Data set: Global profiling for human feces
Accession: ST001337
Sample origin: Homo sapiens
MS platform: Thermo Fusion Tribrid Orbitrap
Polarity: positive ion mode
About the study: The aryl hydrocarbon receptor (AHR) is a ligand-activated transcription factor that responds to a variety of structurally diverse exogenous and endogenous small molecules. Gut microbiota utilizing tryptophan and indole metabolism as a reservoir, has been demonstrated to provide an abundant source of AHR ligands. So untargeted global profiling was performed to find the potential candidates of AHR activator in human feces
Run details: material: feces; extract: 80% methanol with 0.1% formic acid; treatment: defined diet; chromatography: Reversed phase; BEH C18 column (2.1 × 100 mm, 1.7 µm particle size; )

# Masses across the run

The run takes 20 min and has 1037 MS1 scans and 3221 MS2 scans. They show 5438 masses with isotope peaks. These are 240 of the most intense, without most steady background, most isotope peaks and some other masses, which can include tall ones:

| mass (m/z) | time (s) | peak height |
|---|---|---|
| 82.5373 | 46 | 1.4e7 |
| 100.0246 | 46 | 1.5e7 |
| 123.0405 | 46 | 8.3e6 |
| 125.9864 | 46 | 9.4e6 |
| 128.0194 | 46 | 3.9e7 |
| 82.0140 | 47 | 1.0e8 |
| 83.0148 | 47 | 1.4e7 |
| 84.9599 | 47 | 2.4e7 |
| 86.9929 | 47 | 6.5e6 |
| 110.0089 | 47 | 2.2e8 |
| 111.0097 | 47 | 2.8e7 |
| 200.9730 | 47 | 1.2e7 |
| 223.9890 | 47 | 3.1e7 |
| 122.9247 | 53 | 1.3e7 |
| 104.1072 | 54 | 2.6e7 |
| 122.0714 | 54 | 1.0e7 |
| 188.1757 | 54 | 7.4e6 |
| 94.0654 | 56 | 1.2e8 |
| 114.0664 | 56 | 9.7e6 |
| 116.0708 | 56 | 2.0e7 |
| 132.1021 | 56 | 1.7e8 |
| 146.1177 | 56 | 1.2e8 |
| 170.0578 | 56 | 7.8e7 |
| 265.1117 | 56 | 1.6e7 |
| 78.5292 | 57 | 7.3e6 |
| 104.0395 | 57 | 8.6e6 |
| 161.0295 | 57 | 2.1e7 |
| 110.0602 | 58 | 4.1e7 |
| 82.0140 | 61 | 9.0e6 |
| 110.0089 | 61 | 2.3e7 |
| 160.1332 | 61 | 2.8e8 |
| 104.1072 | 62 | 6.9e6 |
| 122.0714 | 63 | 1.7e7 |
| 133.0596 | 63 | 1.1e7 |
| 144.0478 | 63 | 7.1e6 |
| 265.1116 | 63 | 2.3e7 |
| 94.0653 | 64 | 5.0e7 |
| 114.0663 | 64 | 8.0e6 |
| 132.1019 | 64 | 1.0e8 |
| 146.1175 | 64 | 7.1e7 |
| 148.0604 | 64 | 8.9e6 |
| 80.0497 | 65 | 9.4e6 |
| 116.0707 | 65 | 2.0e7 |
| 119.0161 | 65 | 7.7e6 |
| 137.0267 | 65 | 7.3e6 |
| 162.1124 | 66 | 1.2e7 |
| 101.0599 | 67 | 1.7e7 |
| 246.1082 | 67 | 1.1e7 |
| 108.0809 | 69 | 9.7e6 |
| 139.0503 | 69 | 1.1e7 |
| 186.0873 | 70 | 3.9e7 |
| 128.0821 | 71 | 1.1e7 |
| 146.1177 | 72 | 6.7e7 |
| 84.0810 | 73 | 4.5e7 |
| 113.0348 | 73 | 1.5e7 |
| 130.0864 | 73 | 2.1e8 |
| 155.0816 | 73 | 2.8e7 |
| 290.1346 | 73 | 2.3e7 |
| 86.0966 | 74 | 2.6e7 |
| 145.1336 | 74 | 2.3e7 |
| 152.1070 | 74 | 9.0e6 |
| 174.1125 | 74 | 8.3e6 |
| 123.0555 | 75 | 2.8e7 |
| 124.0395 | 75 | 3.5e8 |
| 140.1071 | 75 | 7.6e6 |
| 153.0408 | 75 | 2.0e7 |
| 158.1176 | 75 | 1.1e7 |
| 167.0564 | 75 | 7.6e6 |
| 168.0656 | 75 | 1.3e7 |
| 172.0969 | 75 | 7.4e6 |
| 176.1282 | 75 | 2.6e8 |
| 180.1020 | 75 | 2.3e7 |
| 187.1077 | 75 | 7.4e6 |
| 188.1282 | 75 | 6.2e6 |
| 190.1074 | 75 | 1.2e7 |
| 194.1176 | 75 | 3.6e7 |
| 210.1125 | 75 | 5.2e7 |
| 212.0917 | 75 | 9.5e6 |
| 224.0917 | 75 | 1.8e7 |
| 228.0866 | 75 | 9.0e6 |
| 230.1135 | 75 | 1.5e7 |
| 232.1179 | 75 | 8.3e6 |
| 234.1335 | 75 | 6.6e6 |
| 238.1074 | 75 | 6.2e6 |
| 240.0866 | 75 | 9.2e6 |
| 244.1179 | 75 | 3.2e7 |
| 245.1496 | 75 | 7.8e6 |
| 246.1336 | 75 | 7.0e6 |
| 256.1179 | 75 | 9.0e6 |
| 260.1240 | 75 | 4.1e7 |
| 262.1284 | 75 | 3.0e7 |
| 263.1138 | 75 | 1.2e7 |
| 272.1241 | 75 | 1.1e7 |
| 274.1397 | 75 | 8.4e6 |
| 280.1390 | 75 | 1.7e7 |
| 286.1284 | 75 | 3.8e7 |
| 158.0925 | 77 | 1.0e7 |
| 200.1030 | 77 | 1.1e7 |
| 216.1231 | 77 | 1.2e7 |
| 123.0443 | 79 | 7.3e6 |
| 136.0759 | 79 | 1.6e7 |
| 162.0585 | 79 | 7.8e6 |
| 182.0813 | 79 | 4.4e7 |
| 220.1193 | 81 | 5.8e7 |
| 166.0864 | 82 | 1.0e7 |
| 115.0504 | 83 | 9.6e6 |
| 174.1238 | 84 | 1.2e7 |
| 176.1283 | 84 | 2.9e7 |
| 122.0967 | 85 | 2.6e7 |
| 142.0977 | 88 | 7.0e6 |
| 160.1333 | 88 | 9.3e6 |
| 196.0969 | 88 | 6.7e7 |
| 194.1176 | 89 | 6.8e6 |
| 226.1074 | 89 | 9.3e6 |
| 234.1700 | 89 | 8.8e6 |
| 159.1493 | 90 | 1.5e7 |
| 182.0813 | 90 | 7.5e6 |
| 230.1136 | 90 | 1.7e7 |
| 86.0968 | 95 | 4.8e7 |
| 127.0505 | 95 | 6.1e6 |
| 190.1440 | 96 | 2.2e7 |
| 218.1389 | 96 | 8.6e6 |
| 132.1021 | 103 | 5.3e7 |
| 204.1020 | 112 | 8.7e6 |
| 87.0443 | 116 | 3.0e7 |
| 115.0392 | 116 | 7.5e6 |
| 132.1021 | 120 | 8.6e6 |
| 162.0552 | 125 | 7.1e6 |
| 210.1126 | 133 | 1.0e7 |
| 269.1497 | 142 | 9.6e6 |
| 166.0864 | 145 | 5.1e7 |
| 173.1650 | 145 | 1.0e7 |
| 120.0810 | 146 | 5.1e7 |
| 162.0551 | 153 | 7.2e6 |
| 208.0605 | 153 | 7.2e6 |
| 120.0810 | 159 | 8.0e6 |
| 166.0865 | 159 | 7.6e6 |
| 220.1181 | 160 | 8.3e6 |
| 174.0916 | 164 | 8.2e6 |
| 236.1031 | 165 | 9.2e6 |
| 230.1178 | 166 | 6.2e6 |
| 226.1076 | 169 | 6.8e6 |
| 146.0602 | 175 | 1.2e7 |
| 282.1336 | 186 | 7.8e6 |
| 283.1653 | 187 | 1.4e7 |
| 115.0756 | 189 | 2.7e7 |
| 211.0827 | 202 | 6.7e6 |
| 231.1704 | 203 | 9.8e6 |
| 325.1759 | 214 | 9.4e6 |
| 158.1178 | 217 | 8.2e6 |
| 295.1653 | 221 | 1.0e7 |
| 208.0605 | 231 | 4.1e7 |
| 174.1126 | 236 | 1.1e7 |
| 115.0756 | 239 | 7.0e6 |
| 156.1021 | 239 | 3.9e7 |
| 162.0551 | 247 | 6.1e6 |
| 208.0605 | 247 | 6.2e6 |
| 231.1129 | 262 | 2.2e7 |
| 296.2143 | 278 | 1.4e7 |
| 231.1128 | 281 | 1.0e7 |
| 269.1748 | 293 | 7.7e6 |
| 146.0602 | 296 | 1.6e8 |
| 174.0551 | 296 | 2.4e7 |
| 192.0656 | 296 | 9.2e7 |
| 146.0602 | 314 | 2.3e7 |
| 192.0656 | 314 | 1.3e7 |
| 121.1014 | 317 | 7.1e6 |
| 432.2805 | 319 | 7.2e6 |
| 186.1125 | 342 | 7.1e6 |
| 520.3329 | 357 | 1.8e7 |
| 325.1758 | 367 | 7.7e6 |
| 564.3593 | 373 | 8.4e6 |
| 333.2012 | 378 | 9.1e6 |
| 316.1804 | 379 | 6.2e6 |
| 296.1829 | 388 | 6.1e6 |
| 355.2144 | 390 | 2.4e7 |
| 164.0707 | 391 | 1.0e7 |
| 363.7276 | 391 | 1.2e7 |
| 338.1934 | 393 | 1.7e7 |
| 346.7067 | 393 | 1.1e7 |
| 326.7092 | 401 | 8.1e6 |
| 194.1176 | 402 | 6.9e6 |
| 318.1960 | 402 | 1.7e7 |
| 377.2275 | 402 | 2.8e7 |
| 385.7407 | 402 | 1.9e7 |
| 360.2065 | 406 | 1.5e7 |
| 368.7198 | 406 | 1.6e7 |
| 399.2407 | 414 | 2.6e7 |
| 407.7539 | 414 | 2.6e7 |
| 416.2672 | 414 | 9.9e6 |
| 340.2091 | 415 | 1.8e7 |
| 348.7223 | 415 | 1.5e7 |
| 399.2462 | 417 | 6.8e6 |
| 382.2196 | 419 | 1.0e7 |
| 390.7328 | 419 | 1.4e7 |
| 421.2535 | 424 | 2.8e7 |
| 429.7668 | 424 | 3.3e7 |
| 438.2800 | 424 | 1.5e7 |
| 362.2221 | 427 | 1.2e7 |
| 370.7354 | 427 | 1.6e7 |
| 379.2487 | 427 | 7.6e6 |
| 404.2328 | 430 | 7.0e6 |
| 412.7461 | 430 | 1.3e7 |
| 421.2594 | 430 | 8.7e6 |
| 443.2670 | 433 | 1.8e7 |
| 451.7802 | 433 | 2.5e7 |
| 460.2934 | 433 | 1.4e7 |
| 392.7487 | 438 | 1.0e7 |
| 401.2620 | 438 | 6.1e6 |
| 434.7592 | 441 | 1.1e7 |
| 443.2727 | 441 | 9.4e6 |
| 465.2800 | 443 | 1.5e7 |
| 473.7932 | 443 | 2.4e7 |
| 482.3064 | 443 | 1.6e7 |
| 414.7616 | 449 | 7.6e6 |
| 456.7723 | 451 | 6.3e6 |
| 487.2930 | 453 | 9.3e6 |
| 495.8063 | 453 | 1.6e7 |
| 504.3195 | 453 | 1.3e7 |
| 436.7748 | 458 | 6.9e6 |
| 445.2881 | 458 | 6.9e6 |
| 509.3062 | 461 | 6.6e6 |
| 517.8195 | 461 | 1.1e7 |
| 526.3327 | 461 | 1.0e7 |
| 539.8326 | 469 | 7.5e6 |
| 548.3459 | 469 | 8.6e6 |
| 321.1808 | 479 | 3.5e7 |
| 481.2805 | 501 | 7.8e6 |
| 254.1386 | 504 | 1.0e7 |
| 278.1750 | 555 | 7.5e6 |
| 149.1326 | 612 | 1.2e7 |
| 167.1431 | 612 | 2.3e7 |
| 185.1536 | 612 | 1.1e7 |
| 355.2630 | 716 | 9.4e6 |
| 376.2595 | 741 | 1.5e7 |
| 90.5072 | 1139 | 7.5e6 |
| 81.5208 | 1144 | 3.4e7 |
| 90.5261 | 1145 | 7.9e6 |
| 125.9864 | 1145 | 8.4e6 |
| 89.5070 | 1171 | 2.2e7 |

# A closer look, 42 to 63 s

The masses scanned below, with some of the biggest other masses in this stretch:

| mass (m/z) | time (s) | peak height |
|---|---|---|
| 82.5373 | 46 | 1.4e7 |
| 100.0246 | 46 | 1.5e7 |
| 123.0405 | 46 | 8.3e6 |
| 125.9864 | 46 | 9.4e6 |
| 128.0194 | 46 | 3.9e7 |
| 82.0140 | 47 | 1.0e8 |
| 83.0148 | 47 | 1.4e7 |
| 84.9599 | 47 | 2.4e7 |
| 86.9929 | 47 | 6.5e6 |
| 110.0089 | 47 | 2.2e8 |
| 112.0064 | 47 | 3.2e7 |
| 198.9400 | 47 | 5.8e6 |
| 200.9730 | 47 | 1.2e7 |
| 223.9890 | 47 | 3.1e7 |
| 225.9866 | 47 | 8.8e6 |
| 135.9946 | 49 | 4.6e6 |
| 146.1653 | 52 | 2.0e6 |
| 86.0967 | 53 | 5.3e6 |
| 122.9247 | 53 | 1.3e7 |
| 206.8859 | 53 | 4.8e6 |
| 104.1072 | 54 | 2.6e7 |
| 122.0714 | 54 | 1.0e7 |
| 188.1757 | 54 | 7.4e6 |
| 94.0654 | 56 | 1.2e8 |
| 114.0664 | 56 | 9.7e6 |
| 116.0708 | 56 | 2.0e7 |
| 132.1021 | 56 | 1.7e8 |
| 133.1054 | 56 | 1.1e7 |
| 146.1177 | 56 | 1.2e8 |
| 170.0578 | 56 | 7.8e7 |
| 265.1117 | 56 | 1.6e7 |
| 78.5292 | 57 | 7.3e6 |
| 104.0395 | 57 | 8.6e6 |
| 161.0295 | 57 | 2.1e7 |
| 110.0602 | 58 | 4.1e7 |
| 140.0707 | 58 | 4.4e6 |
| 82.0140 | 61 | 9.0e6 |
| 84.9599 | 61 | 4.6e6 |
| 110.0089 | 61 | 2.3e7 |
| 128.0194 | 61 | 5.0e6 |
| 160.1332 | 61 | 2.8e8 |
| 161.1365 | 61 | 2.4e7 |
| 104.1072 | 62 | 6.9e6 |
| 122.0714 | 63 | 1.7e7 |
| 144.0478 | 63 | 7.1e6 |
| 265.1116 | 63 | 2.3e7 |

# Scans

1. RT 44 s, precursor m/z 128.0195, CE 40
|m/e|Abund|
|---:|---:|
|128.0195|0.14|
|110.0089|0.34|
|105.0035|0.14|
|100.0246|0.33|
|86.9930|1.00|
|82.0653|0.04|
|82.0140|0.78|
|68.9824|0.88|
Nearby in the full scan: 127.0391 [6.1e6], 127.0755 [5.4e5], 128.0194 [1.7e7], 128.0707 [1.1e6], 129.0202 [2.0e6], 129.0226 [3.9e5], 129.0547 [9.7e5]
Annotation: Probably not a sample metabolite as such: magnesium adduct ion, MgC3H6NO3+.

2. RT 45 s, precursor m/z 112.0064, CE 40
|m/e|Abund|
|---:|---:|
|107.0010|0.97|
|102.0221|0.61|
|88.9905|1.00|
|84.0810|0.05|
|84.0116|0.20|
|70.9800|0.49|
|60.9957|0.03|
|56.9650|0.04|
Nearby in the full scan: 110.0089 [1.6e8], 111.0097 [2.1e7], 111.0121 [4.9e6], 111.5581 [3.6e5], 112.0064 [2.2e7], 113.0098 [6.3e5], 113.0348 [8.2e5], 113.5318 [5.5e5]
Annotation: Probably not a sample metabolite as such: calcium adduct ion, CaC3H6NO+.

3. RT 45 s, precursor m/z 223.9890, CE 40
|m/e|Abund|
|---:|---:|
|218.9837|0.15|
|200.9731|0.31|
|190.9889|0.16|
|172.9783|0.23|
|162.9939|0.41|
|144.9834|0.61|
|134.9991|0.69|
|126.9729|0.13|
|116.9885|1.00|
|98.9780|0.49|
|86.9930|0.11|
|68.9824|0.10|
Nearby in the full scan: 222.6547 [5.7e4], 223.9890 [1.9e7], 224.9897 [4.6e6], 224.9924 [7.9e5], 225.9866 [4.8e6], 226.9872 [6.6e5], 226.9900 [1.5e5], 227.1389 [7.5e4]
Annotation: Not annotated.

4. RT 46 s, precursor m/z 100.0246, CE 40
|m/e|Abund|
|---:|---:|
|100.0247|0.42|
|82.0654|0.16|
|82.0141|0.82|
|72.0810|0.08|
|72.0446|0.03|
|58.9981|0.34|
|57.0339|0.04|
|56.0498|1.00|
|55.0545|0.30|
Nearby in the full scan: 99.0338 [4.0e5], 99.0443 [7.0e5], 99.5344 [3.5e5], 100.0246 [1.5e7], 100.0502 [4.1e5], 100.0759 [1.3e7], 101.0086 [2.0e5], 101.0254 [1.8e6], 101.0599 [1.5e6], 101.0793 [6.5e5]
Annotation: Losses from the precursor: H2O to 82.0141.

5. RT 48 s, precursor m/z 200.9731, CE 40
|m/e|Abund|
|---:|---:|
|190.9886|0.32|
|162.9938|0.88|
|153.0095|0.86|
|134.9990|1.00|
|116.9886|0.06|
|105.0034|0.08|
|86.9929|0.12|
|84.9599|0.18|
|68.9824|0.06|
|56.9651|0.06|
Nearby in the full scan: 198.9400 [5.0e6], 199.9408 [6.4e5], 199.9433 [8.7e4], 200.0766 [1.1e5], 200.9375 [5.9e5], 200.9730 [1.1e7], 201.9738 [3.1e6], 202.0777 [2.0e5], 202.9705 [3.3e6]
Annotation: Probably not a sample metabolite as such: calcium adduct ion, CaC8H3NO3+.

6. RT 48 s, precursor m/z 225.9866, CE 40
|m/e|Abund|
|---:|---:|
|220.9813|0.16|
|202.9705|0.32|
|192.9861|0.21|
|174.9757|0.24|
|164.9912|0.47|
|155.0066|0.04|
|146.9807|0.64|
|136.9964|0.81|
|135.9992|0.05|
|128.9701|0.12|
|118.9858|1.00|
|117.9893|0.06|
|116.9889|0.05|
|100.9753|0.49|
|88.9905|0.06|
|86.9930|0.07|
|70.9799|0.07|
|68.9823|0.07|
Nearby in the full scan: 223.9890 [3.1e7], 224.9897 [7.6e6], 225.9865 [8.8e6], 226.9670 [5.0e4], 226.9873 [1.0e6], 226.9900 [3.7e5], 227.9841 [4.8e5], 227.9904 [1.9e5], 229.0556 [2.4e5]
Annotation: Likely inorganic or metal-containing ion.

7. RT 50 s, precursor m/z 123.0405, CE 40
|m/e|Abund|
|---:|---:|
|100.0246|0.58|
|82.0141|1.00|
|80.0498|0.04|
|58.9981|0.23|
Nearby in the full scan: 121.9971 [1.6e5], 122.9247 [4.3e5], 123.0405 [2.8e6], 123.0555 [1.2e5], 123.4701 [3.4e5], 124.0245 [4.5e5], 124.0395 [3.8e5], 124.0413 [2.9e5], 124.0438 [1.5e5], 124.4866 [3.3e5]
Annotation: Probably not a sample metabolite as such: magnesium adduct ion, MgC4H7N2O+.

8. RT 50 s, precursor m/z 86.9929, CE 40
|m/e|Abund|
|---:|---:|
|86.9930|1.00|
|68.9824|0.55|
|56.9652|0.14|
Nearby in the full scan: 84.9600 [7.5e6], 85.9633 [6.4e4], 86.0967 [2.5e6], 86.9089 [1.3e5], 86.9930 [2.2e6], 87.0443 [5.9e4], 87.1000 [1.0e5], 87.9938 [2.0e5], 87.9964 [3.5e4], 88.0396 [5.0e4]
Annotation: Likely inorganic or metal-containing ion. A better scan would help confirm this.

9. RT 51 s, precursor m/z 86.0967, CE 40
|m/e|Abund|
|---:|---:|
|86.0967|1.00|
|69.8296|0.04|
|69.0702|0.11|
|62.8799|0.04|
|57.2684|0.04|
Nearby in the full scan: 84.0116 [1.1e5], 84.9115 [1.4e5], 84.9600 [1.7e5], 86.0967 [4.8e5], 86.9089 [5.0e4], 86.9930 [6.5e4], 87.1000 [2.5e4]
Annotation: Composition C5H12N+; not identified further. A better scan would help confirm this.

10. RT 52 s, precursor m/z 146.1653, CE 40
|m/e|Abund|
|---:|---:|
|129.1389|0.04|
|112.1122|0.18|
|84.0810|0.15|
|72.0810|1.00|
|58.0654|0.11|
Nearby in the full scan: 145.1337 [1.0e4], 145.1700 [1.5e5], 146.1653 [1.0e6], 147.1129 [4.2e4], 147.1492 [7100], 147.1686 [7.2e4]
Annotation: Neutral formula C7H19N3 ([M+H]+); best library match spermidine, SMILES N(CCCN)CCCCN.
Peak assignments: 129.1389 = C7H17N2+ (loss of NH3) | 72.0810 = C4H10N+ from *CCCCN | 58.0654 = C3H8N+ (loss of C4H12N2)

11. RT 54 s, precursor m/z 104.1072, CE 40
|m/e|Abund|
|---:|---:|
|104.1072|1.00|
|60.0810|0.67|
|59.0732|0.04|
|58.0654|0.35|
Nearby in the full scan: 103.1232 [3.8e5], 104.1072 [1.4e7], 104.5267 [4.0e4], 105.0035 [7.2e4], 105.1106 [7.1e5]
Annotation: Choline, C[N+](C)(C)CCO; C5H14NO, [M]+. No standard was run. Class: Organonitrogen compounds.
Candidates for C5H14NO [M]+, with the chance of each: 93% Choline, C[N+](C)(C)CCO | 7% none of these
Peak assignments: 104.1072 = precursor | 60.0810 = C3H10N+ protonated trimethylamine | 58.0654 = C3H8N+ dimethyliminium

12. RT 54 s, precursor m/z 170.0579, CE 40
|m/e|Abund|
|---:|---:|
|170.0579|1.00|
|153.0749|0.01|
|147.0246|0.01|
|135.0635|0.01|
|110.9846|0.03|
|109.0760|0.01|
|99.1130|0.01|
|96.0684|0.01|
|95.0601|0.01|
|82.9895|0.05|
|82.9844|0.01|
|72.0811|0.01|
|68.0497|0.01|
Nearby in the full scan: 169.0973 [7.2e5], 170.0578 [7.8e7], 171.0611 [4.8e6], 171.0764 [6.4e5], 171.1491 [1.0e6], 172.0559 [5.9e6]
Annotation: Composition C6H13KNO2+; not identified further. Another ion of the same compound would help confirm this.
Peak assignments: 170.0579 = precursor | 110.9846 = C3H4KO2+ (loss of C3H9N) | 82.9895 = C2H4KO+ (loss of C4H9NO) | 72.0811 = C4H10N+ (loss of C2H3KO2) | 68.0497 = C4H6N+

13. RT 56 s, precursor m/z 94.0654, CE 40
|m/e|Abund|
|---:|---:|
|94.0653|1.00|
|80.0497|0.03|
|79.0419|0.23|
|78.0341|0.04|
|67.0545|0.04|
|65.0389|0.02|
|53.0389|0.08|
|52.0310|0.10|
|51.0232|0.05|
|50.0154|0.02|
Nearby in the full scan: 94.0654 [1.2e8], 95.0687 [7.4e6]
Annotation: Composition C6H8N+; not identified further. Class: Pyridines and derivatives.
Peak assignments: 94.0653 = precursor | 80.0497 = C5H6N+ (loss of CH2) | 79.0419 = C5H5N+• | 78.0341 = C5H4N+ (loss of CH4) | 67.0545 = C5H7+ (loss of HCN) | 65.0389 = C5H5+ (loss of CH3N) | 53.0389 = C4H5+ (loss of C2H3N) | 51.0232 = C4H3+ (loss of C2H5N)

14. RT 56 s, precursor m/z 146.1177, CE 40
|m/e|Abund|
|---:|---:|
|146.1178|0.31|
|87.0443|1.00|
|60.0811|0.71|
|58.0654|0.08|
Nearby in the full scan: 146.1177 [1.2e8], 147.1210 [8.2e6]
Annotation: Composition C7H16NO2+; not identified further.
Peak assignments: 146.1178 = precursor | 87.0443 = C4H7O2+ (loss of C3H9N) | 60.0811 = C3H10N+ (loss of C4H6O2) | 58.0654 = C3H8N+ (loss of C4H8O2)

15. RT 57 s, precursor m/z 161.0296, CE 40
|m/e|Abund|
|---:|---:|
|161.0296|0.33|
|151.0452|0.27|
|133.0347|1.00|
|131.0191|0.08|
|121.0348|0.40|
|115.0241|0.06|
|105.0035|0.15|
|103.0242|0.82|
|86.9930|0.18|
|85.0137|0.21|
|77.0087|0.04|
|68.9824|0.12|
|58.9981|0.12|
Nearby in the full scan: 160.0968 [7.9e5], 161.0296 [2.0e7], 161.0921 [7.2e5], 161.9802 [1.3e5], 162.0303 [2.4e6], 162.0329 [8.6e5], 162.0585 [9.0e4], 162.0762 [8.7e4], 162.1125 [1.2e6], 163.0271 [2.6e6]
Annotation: Probably not a sample metabolite as such: magnesium adduct ion, MgC4H9O5+.

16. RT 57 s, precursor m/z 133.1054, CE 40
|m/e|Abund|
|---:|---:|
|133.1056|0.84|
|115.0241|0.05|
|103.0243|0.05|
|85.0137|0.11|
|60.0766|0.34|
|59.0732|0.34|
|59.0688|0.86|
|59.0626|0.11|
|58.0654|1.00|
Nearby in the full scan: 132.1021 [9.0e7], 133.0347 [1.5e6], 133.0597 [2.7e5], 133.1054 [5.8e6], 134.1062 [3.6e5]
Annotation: Composition C6H14NO2+; not identified further. The selected precursor is its M+1 isotope peak.

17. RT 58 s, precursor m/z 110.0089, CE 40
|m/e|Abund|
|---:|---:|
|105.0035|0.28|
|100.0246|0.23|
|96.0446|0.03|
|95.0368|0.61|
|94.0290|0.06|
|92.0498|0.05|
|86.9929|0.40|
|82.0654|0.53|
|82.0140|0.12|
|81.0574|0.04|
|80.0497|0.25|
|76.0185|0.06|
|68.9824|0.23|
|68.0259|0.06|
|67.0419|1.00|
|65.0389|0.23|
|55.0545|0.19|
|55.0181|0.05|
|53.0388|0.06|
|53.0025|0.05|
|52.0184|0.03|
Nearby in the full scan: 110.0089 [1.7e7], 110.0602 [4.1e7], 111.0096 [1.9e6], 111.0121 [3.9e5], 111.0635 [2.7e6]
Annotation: Probably not a sample metabolite as such: magnesium adduct ion, MgC3H4NO2+. A better scan would help confirm this. The spectrum may be mixed.

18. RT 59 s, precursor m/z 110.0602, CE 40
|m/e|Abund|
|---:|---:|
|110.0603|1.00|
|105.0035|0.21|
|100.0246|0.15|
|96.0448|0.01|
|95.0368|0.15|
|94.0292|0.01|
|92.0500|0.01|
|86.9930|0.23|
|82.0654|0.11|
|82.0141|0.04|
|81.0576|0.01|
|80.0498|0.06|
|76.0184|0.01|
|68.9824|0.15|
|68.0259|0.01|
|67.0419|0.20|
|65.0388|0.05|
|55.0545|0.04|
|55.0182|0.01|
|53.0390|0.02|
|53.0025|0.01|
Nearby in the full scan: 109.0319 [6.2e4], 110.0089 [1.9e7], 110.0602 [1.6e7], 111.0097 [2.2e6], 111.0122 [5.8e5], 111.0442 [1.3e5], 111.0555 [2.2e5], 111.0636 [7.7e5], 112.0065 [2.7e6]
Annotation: Composition C6H8NO+; not identified further. A better scan would help confirm this. The spectrum may be mixed.

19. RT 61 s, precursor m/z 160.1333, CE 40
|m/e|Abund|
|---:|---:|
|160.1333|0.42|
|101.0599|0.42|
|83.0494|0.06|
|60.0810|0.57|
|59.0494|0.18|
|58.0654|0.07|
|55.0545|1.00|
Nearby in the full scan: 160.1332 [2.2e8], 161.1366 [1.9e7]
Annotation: Composition C8H18NO2+; not identified further.
Peak assignments: 160.1333 = precursor | 101.0599 = C5H9O2+ (loss of C3H9N) | 83.0494 = C5H7O+ | 60.0810 = C3H10N+ (loss of C5H8O2) | 59.0494 = C3H7O+ (loss of C5H11NO) | 58.0654 = C3H8N+ (loss of C5H10O2) | 55.0545 = C4H7+ (loss of C4H11NO2)

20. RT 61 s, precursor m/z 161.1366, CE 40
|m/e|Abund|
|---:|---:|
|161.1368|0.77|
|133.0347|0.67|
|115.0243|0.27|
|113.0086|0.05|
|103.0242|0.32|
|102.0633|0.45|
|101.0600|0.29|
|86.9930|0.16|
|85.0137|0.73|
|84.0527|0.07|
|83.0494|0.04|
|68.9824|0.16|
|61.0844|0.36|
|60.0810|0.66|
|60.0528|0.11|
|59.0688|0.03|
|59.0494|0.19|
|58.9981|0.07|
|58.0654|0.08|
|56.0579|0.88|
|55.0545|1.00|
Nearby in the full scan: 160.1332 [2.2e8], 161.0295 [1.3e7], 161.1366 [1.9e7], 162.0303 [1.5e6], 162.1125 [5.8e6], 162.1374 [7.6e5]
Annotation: Composition C8H18NO2+; not identified further. The selected precursor is its M+1 isotope peak.

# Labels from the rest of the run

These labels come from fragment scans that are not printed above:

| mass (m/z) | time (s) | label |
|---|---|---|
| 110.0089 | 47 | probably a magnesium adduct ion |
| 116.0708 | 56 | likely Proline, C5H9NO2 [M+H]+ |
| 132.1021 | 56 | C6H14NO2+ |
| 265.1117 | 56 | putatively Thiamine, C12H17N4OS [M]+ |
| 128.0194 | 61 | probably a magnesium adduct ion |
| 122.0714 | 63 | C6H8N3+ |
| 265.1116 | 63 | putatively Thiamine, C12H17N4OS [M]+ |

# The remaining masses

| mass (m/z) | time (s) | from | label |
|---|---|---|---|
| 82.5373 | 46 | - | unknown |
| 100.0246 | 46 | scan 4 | unknown |
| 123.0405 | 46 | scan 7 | probably a magnesium adduct ion |
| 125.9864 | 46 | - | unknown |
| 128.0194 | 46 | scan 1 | probably a magnesium adduct ion |
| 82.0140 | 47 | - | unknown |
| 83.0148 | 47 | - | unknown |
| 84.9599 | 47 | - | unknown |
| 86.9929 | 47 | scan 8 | probably an inorganic or metal-containing ion |
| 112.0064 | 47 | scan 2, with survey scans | probably an isotope peak of 110.0089 |
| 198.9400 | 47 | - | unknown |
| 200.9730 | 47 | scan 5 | probably a calcium adduct ion |
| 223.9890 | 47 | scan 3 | unknown |
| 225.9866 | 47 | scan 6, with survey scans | probably an isotope peak of 223.9890 |
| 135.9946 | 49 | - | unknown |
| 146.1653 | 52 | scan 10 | putatively spermidine, C7H19N3 [M+H]+ |
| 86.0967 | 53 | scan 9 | probably C5H12N+ |
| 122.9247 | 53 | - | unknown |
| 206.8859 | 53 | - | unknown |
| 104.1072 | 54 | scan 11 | Choline, C5H14NO [M]+ |
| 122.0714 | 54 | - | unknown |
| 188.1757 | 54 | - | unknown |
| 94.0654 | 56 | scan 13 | C6H8N+ |
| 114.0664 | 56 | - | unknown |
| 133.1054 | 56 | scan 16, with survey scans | probably an isotope peak of 132.1021 |
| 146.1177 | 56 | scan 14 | C7H16NO2+ |
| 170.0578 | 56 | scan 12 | probably C6H13KNO2+ |
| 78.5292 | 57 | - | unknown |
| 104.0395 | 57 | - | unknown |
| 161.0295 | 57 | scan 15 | probably a magnesium adduct ion |
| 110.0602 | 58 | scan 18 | probably C6H8NO+ (the spectrum may be mixed) |
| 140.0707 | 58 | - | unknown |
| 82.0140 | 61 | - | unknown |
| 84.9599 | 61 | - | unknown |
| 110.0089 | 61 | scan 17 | probably a magnesium adduct ion |
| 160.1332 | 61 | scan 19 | C8H18NO2+ |
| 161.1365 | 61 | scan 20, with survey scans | probably an isotope peak of 160.1332 |
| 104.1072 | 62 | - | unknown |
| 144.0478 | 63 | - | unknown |